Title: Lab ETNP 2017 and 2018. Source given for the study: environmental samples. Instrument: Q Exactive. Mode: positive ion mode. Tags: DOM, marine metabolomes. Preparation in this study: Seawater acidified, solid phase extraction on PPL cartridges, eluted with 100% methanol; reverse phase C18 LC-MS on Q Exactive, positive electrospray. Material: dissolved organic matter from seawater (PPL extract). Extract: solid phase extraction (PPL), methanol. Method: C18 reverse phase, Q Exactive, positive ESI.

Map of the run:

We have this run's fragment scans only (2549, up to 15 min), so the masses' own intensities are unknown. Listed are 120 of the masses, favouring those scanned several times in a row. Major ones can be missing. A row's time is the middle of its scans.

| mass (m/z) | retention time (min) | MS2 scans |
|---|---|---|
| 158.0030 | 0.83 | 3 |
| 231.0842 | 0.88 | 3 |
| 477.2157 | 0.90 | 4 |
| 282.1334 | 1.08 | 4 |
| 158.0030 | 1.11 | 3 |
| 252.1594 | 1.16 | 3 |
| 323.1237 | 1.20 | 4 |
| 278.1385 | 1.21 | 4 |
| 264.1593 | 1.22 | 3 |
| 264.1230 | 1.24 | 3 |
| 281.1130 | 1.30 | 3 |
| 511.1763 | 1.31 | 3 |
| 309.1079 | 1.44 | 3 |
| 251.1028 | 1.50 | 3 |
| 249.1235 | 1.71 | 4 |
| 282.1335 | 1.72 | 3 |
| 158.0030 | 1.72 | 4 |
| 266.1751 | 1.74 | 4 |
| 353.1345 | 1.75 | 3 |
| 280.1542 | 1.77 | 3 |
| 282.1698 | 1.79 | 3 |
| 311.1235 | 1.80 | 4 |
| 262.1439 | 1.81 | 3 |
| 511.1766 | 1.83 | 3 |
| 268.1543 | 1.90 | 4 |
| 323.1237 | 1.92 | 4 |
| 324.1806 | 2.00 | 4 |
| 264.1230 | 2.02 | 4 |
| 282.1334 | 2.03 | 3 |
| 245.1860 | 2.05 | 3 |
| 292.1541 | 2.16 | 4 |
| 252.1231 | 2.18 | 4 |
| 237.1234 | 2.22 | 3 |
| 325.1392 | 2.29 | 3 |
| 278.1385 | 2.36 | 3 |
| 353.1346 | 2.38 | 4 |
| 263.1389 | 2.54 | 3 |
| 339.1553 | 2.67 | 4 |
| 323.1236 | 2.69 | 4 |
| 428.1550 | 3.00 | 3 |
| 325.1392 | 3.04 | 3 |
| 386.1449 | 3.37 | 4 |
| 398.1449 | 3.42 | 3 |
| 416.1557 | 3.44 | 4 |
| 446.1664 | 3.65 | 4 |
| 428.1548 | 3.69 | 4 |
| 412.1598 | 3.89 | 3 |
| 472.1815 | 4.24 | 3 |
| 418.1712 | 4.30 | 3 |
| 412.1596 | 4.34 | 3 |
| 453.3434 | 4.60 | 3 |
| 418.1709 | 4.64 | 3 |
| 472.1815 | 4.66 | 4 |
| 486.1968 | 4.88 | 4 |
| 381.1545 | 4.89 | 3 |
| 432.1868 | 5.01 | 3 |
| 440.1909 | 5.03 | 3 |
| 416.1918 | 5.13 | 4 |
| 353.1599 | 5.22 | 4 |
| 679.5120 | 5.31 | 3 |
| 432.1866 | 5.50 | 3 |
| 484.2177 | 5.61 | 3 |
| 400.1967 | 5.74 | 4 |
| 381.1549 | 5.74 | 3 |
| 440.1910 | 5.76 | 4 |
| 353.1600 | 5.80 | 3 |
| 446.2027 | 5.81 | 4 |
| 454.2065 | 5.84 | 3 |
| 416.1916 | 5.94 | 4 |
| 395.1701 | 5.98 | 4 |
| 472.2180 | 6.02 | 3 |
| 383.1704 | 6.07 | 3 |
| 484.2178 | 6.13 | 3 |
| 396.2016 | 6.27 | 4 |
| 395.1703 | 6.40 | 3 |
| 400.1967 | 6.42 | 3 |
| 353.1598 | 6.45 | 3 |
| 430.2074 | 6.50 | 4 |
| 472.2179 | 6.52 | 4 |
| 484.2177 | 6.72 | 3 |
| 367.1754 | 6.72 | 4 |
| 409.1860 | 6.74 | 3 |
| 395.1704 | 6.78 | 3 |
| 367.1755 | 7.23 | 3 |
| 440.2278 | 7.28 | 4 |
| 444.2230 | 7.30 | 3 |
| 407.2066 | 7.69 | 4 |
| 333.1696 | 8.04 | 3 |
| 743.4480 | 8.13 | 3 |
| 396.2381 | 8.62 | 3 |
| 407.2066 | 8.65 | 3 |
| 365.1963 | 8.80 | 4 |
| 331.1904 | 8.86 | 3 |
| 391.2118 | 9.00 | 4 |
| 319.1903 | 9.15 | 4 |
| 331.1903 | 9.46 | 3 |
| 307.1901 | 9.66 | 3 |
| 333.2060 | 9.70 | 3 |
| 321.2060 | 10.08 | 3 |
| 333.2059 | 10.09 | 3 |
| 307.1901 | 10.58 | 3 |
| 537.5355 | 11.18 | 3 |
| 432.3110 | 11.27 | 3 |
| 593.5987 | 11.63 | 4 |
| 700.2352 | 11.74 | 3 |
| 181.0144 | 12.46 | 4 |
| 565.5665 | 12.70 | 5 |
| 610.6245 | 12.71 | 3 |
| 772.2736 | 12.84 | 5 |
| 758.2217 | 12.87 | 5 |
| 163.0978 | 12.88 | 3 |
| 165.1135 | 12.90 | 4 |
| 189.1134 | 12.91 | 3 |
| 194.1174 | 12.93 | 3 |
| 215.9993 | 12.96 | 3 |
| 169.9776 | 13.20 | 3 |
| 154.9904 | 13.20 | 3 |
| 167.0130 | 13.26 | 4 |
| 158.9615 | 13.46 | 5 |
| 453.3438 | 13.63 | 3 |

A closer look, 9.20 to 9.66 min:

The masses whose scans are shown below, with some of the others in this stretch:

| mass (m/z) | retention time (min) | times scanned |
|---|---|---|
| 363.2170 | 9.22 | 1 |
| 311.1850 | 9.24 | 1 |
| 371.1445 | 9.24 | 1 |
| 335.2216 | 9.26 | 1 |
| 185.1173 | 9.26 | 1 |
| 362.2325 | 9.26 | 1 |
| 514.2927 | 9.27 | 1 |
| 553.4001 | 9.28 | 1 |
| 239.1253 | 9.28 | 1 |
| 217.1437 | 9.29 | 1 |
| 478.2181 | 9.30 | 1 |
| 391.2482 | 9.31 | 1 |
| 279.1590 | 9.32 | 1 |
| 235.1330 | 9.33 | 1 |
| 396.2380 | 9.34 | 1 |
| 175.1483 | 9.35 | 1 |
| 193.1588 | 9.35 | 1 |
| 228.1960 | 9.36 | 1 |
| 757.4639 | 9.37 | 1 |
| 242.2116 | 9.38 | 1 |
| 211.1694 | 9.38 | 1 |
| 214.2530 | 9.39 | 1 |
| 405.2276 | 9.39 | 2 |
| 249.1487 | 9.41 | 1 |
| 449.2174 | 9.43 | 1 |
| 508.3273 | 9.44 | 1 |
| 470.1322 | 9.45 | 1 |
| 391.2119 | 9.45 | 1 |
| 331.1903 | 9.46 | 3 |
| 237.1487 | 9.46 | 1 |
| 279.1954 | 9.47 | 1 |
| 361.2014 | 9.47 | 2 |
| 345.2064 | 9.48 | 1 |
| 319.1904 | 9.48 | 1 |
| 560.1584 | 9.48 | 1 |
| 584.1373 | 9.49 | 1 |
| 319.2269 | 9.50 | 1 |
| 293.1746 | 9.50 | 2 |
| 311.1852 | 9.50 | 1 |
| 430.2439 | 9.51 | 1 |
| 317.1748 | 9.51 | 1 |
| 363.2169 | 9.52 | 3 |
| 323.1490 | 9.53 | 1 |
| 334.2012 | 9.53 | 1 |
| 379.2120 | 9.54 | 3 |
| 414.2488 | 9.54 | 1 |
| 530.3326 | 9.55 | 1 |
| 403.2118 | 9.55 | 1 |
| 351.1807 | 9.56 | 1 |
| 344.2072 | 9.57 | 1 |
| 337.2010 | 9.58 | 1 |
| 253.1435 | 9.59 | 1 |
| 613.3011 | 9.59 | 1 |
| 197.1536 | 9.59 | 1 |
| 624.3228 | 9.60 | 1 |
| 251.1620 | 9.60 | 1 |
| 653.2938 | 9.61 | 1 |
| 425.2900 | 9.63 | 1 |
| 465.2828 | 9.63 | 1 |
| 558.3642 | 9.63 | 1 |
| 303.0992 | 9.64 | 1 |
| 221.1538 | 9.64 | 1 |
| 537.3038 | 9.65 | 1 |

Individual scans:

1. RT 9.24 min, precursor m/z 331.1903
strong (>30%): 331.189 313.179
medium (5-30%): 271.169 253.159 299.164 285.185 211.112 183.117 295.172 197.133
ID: Ion formula C20H27O4+; adduct and structure open.
Peak formulas, by exact mass: 331.189 = C20H27O4+ precursor | 313.179 = C20H25O3+ (loss of H2O) | 299.164 = C19H23O3+ (loss of CH4O) | 285.185 = C19H25O2+ (loss of CH2O2) | 271.169 = C18H23O2+ (loss of C2H4O2) | 253.159 = C18H21O+ (loss of C2H6O3) | 211.112 = C15H15O+ | 197.133 = C15H17+ | 183.117 = C14H15+

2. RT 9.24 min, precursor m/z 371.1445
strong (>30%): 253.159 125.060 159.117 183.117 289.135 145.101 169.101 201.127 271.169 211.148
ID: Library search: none. No confident formula. Low-mass fragments fit 169.101 C13H13+, 159.117 C12H15+, 145.101 C11H13+, 125.060 C7H9O2+.

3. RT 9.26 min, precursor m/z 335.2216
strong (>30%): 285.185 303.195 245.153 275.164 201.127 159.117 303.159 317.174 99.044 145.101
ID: Ion formula C20H31O4+; adduct and structure open.
Peak formulas, by exact mass: 303.195 = C19H27O3+ (loss of CH4O) | 285.185 = C19H25O2+ | 275.164 = C17H23O3+ (loss of C3H8O) | 245.153 = C16H21O2+ (loss of C4H10O2) | 201.127 = C14H17O+ | 159.117 = C12H15+ | 145.101 = C11H13+ | 99.044 = C5H7O2+

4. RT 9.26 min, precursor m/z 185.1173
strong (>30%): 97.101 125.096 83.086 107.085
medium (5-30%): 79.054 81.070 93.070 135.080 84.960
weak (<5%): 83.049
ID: Tentatively COC(=O)CCCCCCCC(=O)O (C10H18O4, [M+H-H2O]+).
Possible structures for C10H18O4 [M+H-H2O]+ (probability): COC(=O)CCCCCCCC(=O)O: 60% | Sebacic acid, O=C(O)CCCCCCCCC(=O)O: 6% | not listed: 34%
Peak formulas, by exact mass: 135.080 = C9H11O+ | 125.096 = C8H13O+ (loss of C2H4O2) | 107.085 = C8H11+ (loss of C2H6O3) | 97.101 = C7H13+ (loss of C3H4O3) | 93.070 = C7H9+ (loss of C3H8O3) | 83.086 = C6H11+ | 83.049 = C5H7O+ | 81.070 = C6H9+ | 79.054 = C6H7+

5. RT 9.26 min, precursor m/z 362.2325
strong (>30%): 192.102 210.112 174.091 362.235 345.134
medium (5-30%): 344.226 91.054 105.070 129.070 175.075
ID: Ion formula C21H32NO4+; adduct and structure open.
Peak formulas, by exact mass: 362.235 = C21H32NO4+ precursor | 210.112 = C11H16NO3+ | 192.102 = C11H14NO2+ | 175.075 = C11H11O2+ | 174.091 = C11H12NO+ | 129.070 = C10H9+ | 105.070 = C8H9+ | 91.054 = C7H7+

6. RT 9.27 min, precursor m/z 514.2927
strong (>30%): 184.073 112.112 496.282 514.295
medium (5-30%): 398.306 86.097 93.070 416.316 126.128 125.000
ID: A weak lead: LPC 18:5, C26H44NO7P, [M+H]+.
Peak formulas, by exact mass: 514.295 = C26H45NO7P+ precursor | 496.282 = C26H43NO6P+ (loss of H2O) | 416.316 = C26H42NO3+ (loss of H3PO4) | 184.073 = C5H15NO4P+ | 126.128 = C8H16N+ | 125.000 = C2H6O4P+ | 112.112 = C7H14N+ | 93.070 = C7H9+ | 86.097 = C5H12N+

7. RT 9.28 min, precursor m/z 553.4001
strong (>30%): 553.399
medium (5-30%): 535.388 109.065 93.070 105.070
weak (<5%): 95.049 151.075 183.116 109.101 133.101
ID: Ion formula probably C34H53N2O4+.
Peak formulas, by exact mass: 553.399 = C34H53N2O4+ precursor | 535.388 = C34H51N2O3+ (loss of H2O) | 183.116 = C14H15+ | 151.075 = C9H11O2+ | 109.101 = C8H13+ | 109.065 = C7H9O+ | 105.070 = C8H9+ | 95.049 = C6H7O+ | 93.070 = C7H9+

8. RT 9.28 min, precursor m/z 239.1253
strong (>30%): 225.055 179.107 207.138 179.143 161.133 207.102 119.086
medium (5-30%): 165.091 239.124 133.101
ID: C11H20NaO4+; most likely C11H20O4 as [M+Na]+. No structure assigned.
Peak formulas, by exact mass: 239.124 = C11H20NaO4+ precursor | 179.107 = C11H15O2+ | 165.091 = C10H13O2+ | 119.086 = C9H11+

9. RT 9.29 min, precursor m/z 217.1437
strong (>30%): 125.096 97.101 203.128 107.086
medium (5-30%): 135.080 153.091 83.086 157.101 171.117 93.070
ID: Appears at about the same time as scan 8, and together they fit one molecule, C11H20O4, as [M+Na]+ there and [M+H]+ here. Tentatively Dimethyl azelate, COC(=O)CCCCCCCC(=O)OC (C11H20O4, [M+H]+).
Possible structures for C11H20O4 [M+H]+ (probability): Dimethyl azelate, COC(=O)CCCCCCCC(=O)OC: 70% | 10-Methoxy-10-oxodecanoic acid, COC(=O)CCCCCCCCC(=O)O: 4% | not listed: 26%
Peak formulas, by exact mass: 203.128 = C10H19O4+ (loss of CH2) | 153.091 = C9H13O2+ | 135.080 = C9H11O+ | 125.096 = C8H13O+ (loss of C3H8O3) | 107.086 = C8H11+ | 97.101 = C7H13+ | 93.070 = C7H9+ | 83.086 = C6H11+

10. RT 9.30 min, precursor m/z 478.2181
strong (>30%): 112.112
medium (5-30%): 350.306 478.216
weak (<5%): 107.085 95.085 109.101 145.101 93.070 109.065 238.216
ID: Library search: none. Tentative formulas, best first: C23H32N3O8+ 0.36. Low-mass fragments fit 112.112 C7H14N+.

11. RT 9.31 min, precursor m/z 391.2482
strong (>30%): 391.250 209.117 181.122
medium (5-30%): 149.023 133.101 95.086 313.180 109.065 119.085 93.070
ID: C23H35O5+; most likely C23H34O5 as [M+H]+. No structure assigned.
Peak formulas, by exact mass: 391.250 = C23H35O5+ precursor | 313.180 = C20H25O3+ | 209.117 = C12H17O3+ | 181.122 = C11H17O2+ | 149.023 = C8H5O3+ | 119.085 = C9H11+ | 109.065 = C7H9O+ | 95.086 = C7H11+ | 93.070 = C7H9+

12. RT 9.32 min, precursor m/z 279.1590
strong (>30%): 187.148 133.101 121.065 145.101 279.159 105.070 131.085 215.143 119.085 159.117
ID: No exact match. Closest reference: artemisinin, CC1CCC2C(C)C(=O)OC3OC4(C)CCC1C32OO4 ([M+H-H2O]+ 265.1434), shifted by +14.0157 (+CH2). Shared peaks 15, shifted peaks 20. Ion formula C16H23O4+. The scaffold is a hypothesis.
Peak formulas, by exact mass: 279.159 = C16H23O4+ precursor | 215.143 = C15H19O+ (loss of CH2O2 + H2O) | 187.148 = C14H19+ (loss of C2H4O4) | 159.117 = C12H15+ | 145.101 = C11H13+ | 131.085 = C10H11+ | 121.065 = C8H9O+ | 119.085 = C9H11+ | 105.070 = C8H9+

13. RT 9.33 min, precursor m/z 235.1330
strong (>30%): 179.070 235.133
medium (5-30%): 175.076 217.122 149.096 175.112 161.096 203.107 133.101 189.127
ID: Ion formula C14H19O3+; adduct and structure open.
Peak formulas, by exact mass: 235.133 = C14H19O3+ precursor | 217.122 = C14H17O2+ (loss of H2O) | 203.107 = C13H15O2+ (loss of CH4O) | 189.127 = C13H17O+ (loss of CH2O2) | 179.070 = C10H11O3+ (loss of C4H8) | 175.112 = C12H15O+ (loss of C2H4O2) | 175.076 = C11H11O2+ (loss of C3H8O) | 161.096 = C11H13O+ (loss of C3H6O2) | 149.096 = C10H13O+ (loss of C4H6O2)

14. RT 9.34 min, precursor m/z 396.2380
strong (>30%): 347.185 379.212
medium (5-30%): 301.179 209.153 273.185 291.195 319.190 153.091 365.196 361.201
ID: C21H34NO6+; most likely C21H30O6 as [M+NH4]+. No structure assigned.
Peak formulas, by exact mass: 379.212 = C21H31O6+ (loss of NH3) | 365.196 = C20H29O6+ (loss of CH5N) | 361.201 = C21H29O5+ (loss of H2O + NH3) | 347.185 = C20H27O5+ | 319.190 = C19H27O4+ (loss of C2H7NO2) | 301.179 = C19H25O3+ | 291.195 = C18H27O3+ | 273.185 = C18H25O2+ | 209.153 = C13H21O2+ | 153.091 = C9H13O2+

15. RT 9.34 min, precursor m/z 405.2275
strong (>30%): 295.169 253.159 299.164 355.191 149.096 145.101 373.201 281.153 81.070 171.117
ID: Ion formula C23H33O6+; adduct and structure open.
Peak formulas, by exact mass: 373.201 = C22H29O5+ (loss of CH4O) | 355.191 = C22H27O4+ | 299.164 = C19H23O3+ | 295.169 = C20H23O2+ | 253.159 = C18H21O+ | 171.117 = C13H15+ | 149.096 = C10H13O+ | 145.101 = C11H13+ | 81.070 = C6H9+

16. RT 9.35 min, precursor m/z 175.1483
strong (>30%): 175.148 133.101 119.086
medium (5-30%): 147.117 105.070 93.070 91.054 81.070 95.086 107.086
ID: Ion formula C13H19+; adduct and structure open.
Possible structures for C13H20O [M+H-H2O]+ (probability): 2,5,5-trimethyl-1,3,6,7-tetrahydronaphthalen-2-ol, CC1(O)CC=C2C(=CCCC2(C)C)C1: 12% | CC1=CC2=CC(O)CC(C)(C)C2CC1 (in silico): 3% | not listed: 85%
Peak formulas, by exact mass: 175.148 = C13H19+ precursor | 147.117 = C11H15+ (loss of C2H4) | 119.086 = C9H11+ (loss of C4H8) | 107.086 = C8H11+ (loss of C5H8) | 105.070 = C8H9+ (loss of C5H10) | 95.086 = C7H11+ (loss of C6H8) | 93.070 = C7H9+ (loss of C6H10) | 91.054 = C7H7+ (loss of C6H12) | 81.070 = C6H9+ (loss of C7H10)

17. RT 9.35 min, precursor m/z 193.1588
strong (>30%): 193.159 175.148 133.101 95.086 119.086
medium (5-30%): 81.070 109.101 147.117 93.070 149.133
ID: Ion formula C13H21O+; adduct and structure open. May be an in-source fragment.
Peak formulas, by exact mass: 193.159 = C13H21O+ precursor | 175.148 = C13H19+ (loss of H2O) | 149.133 = C11H17+ (loss of C2H4O) | 147.117 = C11H15+ (loss of C2H6O) | 119.086 = C9H11+ (loss of C4H10O) | 109.101 = C8H13+ (loss of C5H8O) | 95.086 = C7H11+ (loss of C6H10O) | 93.070 = C7H9+ | 81.070 = C6H9+

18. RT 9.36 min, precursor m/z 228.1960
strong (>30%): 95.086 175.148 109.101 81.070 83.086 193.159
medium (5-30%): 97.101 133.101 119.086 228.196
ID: Ion formula C13H26NO2+; adduct and structure open.
Peak formulas, by exact mass: 228.196 = C13H26NO2+ precursor | 193.159 = C13H21O+ (loss of H2O + NH3) | 175.148 = C13H19+ (loss of 2 H2O + NH3) | 119.086 = C9H11+ | 109.101 = C8H13+ | 97.101 = C7H13+ | 95.086 = C7H11+ | 83.086 = C6H11+ | 81.070 = C6H9+

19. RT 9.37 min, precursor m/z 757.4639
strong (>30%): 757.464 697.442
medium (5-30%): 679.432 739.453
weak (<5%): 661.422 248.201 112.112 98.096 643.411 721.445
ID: C42H65N2O10+; most likely C42H64N2O10 as [M+H]+. No structure assigned.
Possible structures for C42H64N2O10 [M+H]+ (probability): CNCCNCC1(O)C2OC(=O)C=C2C2C(CC3(O)C2(C)CCC2C3(O)CC3CC(C(C)C4CCCC4)CCC4C(O)CCC2(C=O)C34OC(C)=O)C1O (in silico): 5% | CNCCNCC1(O)C2OC(=O)C=C2C2C(CC3(OC(C)=O)C2(C)CCC2C3(O)CC3CC(C(C)C4CCCC4)CCC4C(O)CCC2(C=O)C34O)C1O (in silico): 3% | CNCCNCC1(O)C2OC(=O)C=C2C2C(CC3(O)C2(C)CCC2C3(O)CC3CC(C(C)C4CCCC4)CCC4C(OC(C)=O)CCC2(C=O)C34O)C1O (in silico): 3% | not listed: 89%
Peak formulas, by exact mass: 757.464 = C42H65N2O10+ precursor | 739.453 = C42H63N2O9+ (loss of H2O) | 697.442 = C40H61N2O8+ (loss of C2H4O2) | 679.432 = C40H59N2O7+ (loss of C2H6O3) | 661.422 = C40H57N2O6+ | 643.411 = C40H55N2O5+ | 248.201 = C16H26NO+ | 112.112 = C7H14N+ | 98.096 = C6H12N+

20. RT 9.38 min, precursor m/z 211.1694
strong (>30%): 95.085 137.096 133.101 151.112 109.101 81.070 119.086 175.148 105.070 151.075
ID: C13H23O2+; most likely C13H22O2 as [M+H]+. No structure assigned.
Peak formulas, by exact mass: 175.148 = C13H19+ (loss of 2 H2O) | 151.112 = C10H15O+ (loss of C3H8O) | 137.096 = C9H13O+ (loss of C4H10O) | 109.101 = C8H13+ | 105.070 = C8H9+ | 95.085 = C7H11+ | 81.070 = C6H9+

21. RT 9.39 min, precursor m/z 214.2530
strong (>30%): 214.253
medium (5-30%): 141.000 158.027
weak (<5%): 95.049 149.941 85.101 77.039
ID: Ion formula probably C14H32N+.

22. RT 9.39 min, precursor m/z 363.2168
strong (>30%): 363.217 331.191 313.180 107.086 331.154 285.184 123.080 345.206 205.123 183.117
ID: Ion formula C21H31O5+; adduct and structure open.
Peak formulas, by exact mass: 363.217 = C21H31O5+ precursor | 345.206 = C21H29O4+ (loss of H2O) | 331.191 = C20H27O4+ (loss of CH4O) | 313.180 = C20H25O3+ | 285.184 = C19H25O2+ (loss of C2H6O3) | 205.123 = C13H17O2+ | 183.117 = C14H15+ | 123.080 = C8H11O+ | 107.086 = C8H11+

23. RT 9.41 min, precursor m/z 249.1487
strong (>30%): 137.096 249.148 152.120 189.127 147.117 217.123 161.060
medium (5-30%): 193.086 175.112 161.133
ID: Ion formula C15H21O3+; adduct and structure open.
Peak formulas, by exact mass: 249.148 = C15H21O3+ precursor | 217.123 = C14H17O2+ (loss of CH4O) | 193.086 = C11H13O3+ (loss of C4H8) | 189.127 = C13H17O+ (loss of C2H4O2) | 175.112 = C12H15O+ (loss of C3H6O2) | 161.133 = C12H17+ (loss of C3H4O3) | 161.060 = C10H9O2+ (loss of C5H12O) | 147.117 = C11H15+ | 137.096 = C9H13O+

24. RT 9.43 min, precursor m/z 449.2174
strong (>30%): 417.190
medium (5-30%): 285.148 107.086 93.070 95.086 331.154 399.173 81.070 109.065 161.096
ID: C24H33O8+; most likely C24H32O8 as [M+H]+. No structure assigned.
Peak formulas, by exact mass: 417.190 = C23H29O7+ (loss of CH4O) | 331.154 = C19H23O5+ | 285.148 = C18H21O3+ | 161.096 = C11H13O+ | 109.065 = C7H9O+ | 107.086 = C8H11+ | 95.086 = C7H11+ | 93.070 = C7H9+ | 81.070 = C6H9+

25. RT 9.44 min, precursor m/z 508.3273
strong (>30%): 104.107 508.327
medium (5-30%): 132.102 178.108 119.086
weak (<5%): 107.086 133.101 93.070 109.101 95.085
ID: [M+H]+ of C28H45NO7; a weak lead is CCC=CCC=CCC=CCC=CCC=CCC(=O)OCC(O)COC(OCC[N+](C)(C)C)C(=O)[O-] or something close to it.
Peak formulas, by exact mass: 508.327 = C28H46NO7+ precursor | 178.108 = C7H16NO4+ | 132.102 = C6H14NO2+ | 119.086 = C9H11+ | 109.101 = C8H13+ | 107.086 = C8H11+ | 104.107 = C5H14NO+ | 95.085 = C7H11+ | 93.070 = C7H9+

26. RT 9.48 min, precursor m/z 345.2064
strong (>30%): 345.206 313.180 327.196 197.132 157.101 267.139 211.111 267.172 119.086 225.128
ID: Ion formula C21H29O4+; adduct and structure open.
Peak formulas, by exact mass: 345.206 = C21H29O4+ precursor | 327.196 = C21H27O3+ (loss of H2O) | 313.180 = C20H25O3+ (loss of CH4O) | 225.128 = C16H17O+ | 211.111 = C15H15O+ | 197.132 = C15H17+ | 157.101 = C12H13+ | 119.086 = C9H11+

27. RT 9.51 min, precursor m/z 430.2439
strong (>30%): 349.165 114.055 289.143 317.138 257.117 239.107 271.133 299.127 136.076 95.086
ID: Ion formula C21H36NO8+; adduct and structure open.
Peak formulas, by exact mass: 349.165 = C19H25O6+ | 317.138 = C18H21O5+ | 299.127 = C18H19O4+ | 95.086 = C7H11+

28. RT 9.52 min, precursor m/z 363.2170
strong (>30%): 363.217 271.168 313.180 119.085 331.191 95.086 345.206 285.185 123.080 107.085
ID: C21H31O5+; most likely C21H30O5 as [M+H]+. No structure assigned.
Peak formulas, by exact mass: 363.217 = C21H31O5+ precursor | 345.206 = C21H29O4+ (loss of H2O) | 331.191 = C20H27O4+ (loss of CH4O) | 313.180 = C20H25O3+ | 285.185 = C19H25O2+ (loss of C2H6O3) | 271.168 = C18H23O2+ (loss of C3H8O3) | 123.080 = C8H11O+ | 119.085 = C9H11+ | 107.085 = C8H11+ | 95.086 = C7H11+

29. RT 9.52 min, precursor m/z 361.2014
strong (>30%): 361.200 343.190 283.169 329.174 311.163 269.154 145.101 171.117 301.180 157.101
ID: Ion formula C21H29O5+; adduct and structure open.
Peak formulas, by exact mass: 361.200 = C21H29O5+ precursor | 343.190 = C21H27O4+ (loss of H2O) | 329.174 = C20H25O4+ (loss of CH4O) | 311.163 = C20H23O3+ | 301.180 = C19H25O3+ (loss of C2H4O2) | 283.169 = C19H23O2+ (loss of C2H6O3) | 269.154 = C18H21O2+ (loss of C3H8O3) | 171.117 = C13H15+ | 157.101 = C12H13+ | 145.101 = C11H13+

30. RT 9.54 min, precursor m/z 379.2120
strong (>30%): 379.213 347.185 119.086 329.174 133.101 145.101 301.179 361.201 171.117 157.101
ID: Ion formula C21H31O6+; adduct and structure open.
Peak formulas, by exact mass: 379.213 = C21H31O6+ precursor | 361.201 = C21H29O5+ (loss of H2O) | 347.185 = C20H27O5+ (loss of CH4O) | 329.174 = C20H25O4+ | 301.179 = C19H25O3+ (loss of C2H6O3) | 171.117 = C13H15+ | 157.101 = C12H13+ | 145.101 = C11H13+ | 119.086 = C9H11+

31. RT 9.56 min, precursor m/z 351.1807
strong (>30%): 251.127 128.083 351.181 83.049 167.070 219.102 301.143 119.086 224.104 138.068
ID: Ion formula C19H27O6+; adduct and structure open.
Peak formulas, by exact mass: 351.181 = C19H27O6+ precursor | 301.143 = C18H21O4+ | 251.127 = C14H19O4+ | 224.104 = C12H16O4+• | 219.102 = C13H15O3+ | 167.070 = C9H11O3+ | 138.068 = C8H10O2+• | 119.086 = C9H11+ | 83.049 = C5H7O+

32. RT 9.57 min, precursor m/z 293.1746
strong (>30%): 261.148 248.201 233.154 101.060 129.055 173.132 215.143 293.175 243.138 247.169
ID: Ion formula C17H25O4+; adduct and structure open.
Peak formulas, by exact mass: 293.175 = C17H25O4+ precursor | 261.148 = C16H21O3+ (loss of CH4O) | 247.169 = C16H23O2+ (loss of CH2O2) | 243.138 = C16H19O2+ | 233.154 = C15H21O2+ (loss of C2H4O2) | 215.143 = C15H19O+ (loss of C2H6O3) | 173.132 = C13H17+ | 129.055 = C6H9O3+ | 101.060 = C5H9O2+

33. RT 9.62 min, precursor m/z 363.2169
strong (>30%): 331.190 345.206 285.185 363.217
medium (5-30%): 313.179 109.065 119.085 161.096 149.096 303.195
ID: Ion formula C21H31O5+; adduct and structure open.
Peak formulas, by exact mass: 363.217 = C21H31O5+ precursor | 345.206 = C21H29O4+ (loss of H2O) | 331.190 = C20H27O4+ (loss of CH4O) | 313.179 = C20H25O3+ | 303.195 = C19H27O3+ (loss of C2H4O2) | 285.185 = C19H25O2+ (loss of C2H6O3) | 161.096 = C11H13O+ | 149.096 = C10H13O+ | 119.085 = C9H11+ | 109.065 = C7H9O+

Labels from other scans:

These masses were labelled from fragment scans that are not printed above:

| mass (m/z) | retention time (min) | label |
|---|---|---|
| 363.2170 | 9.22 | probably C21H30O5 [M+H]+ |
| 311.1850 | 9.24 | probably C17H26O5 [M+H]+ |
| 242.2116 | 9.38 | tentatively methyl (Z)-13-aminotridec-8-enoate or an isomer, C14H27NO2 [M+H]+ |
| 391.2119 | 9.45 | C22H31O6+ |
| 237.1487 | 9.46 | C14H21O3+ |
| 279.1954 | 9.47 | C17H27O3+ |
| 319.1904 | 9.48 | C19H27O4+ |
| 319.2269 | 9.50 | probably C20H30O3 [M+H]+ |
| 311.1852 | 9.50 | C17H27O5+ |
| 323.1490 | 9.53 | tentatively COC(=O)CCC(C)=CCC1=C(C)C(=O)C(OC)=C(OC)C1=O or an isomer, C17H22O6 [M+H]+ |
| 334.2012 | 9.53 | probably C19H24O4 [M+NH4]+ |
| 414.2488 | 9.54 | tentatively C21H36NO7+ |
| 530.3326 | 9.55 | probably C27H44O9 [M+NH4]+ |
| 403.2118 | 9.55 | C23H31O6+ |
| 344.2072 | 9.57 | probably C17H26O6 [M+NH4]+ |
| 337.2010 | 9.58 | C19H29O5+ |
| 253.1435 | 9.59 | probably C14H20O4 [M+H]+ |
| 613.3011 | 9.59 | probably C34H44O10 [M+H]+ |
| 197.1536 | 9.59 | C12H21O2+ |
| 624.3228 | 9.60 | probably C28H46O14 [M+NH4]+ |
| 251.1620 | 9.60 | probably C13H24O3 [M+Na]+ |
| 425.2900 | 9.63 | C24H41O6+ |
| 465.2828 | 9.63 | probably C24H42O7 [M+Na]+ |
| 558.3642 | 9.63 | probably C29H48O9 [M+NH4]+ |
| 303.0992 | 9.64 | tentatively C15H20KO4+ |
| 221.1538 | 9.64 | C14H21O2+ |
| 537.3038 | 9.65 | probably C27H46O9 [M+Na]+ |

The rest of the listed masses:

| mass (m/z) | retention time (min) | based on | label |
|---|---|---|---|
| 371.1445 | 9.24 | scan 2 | no label |
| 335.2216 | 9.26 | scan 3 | C20H31O4+ |
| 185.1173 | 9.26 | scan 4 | tentatively COC(=O)CCCCCCCC(=O)O, C10H18O4 [M+H-H2O]+ |
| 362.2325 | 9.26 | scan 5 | C21H32NO4+ |
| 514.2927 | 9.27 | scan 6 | tentatively LPC 18:5, C26H44NO7P [M+H]+ |
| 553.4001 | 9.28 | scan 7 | tentatively C34H53N2O4+ |
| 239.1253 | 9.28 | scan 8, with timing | probably [M+Na]+ of the molecule that gives 217.1437 (tentatively Dimethyl azelate) |
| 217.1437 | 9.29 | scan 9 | tentatively Dimethyl azelate, C11H20O4 [M+H]+ |
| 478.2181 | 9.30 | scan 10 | no label |
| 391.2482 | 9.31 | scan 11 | probably C23H34O5 [M+H]+ |
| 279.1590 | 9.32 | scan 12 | C16H23O4+ |
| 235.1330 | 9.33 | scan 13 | C14H19O3+ |
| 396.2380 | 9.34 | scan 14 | probably C21H30O6 [M+NH4]+ |
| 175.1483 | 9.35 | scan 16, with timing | probably [M+H-2H2O]+ of the molecule that gives 211.1694 (C13H22O2) |
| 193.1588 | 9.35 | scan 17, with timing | probably [M+H-H2O]+ of the molecule that gives 211.1694 (C13H22O2) |
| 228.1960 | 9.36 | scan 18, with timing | probably [M+NH4]+ of the molecule that gives 211.1694 (C13H22O2) |
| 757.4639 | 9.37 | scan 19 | probably C42H64N2O10 [M+H]+ |
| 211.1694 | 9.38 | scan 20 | probably C13H22O2 [M+H]+ |
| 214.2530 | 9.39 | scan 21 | tentatively C14H32N+ |
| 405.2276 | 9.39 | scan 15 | C23H33O6+ |
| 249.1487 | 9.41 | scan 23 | C15H21O3+ |
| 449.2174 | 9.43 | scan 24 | probably C24H32O8 [M+H]+ |
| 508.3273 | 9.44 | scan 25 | tentatively CCC=CCC=CCC=CCC=CCC=CCC(=O)OCC(O)COC(OCC[N+](C)(C)C)C(=O)[O-] or an isomer, C28H45NO7 [M+H]+ |
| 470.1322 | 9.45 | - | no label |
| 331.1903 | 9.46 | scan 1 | C20H27O4+ |
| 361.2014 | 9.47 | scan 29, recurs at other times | C21H29O5+ (perhaps background, or a peak's tail) |
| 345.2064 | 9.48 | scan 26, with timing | probably [M+H-H2O]+ of the molecule that gives 363.2169 (C21H30O5) |
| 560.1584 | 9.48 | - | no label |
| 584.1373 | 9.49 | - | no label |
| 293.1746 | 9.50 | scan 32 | C17H25O4+ |
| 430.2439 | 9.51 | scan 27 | C21H36NO8+ |
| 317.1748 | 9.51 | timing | probably [M+H]+ of the molecule that gives 334.2012 (C19H24O4) |
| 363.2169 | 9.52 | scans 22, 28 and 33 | probably C21H30O5 [M+H]+ |
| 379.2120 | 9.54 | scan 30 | C21H31O6+ |
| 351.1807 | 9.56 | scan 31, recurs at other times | C19H27O6+ (perhaps background, or a peak's tail) |
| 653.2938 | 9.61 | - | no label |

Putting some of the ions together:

- At 9.29 min, 2 masses probably come from one molecule, tentatively Dimethyl azelate (C11H20O4): 217.1437 [M+H]+ and 239.1253 [M+Na]+.
- At 9.38 min, 4 masses probably come from one molecule, C13H22O2: 211.1694 [M+H]+, 228.1960 [M+NH4]+, 193.1588 [M+H-H2O]+ and 175.1483 [M+H-2H2O]+.
- At 9.52 min, 2 masses probably come from one molecule, C21H30O5: 363.2169 [M+H]+ and 345.2064 [M+H-H2O]+.
- At 9.53 min, 2 masses probably come from one molecule, C19H24O4: 334.2012 [M+NH4]+ and 317.1748 [M+H]+.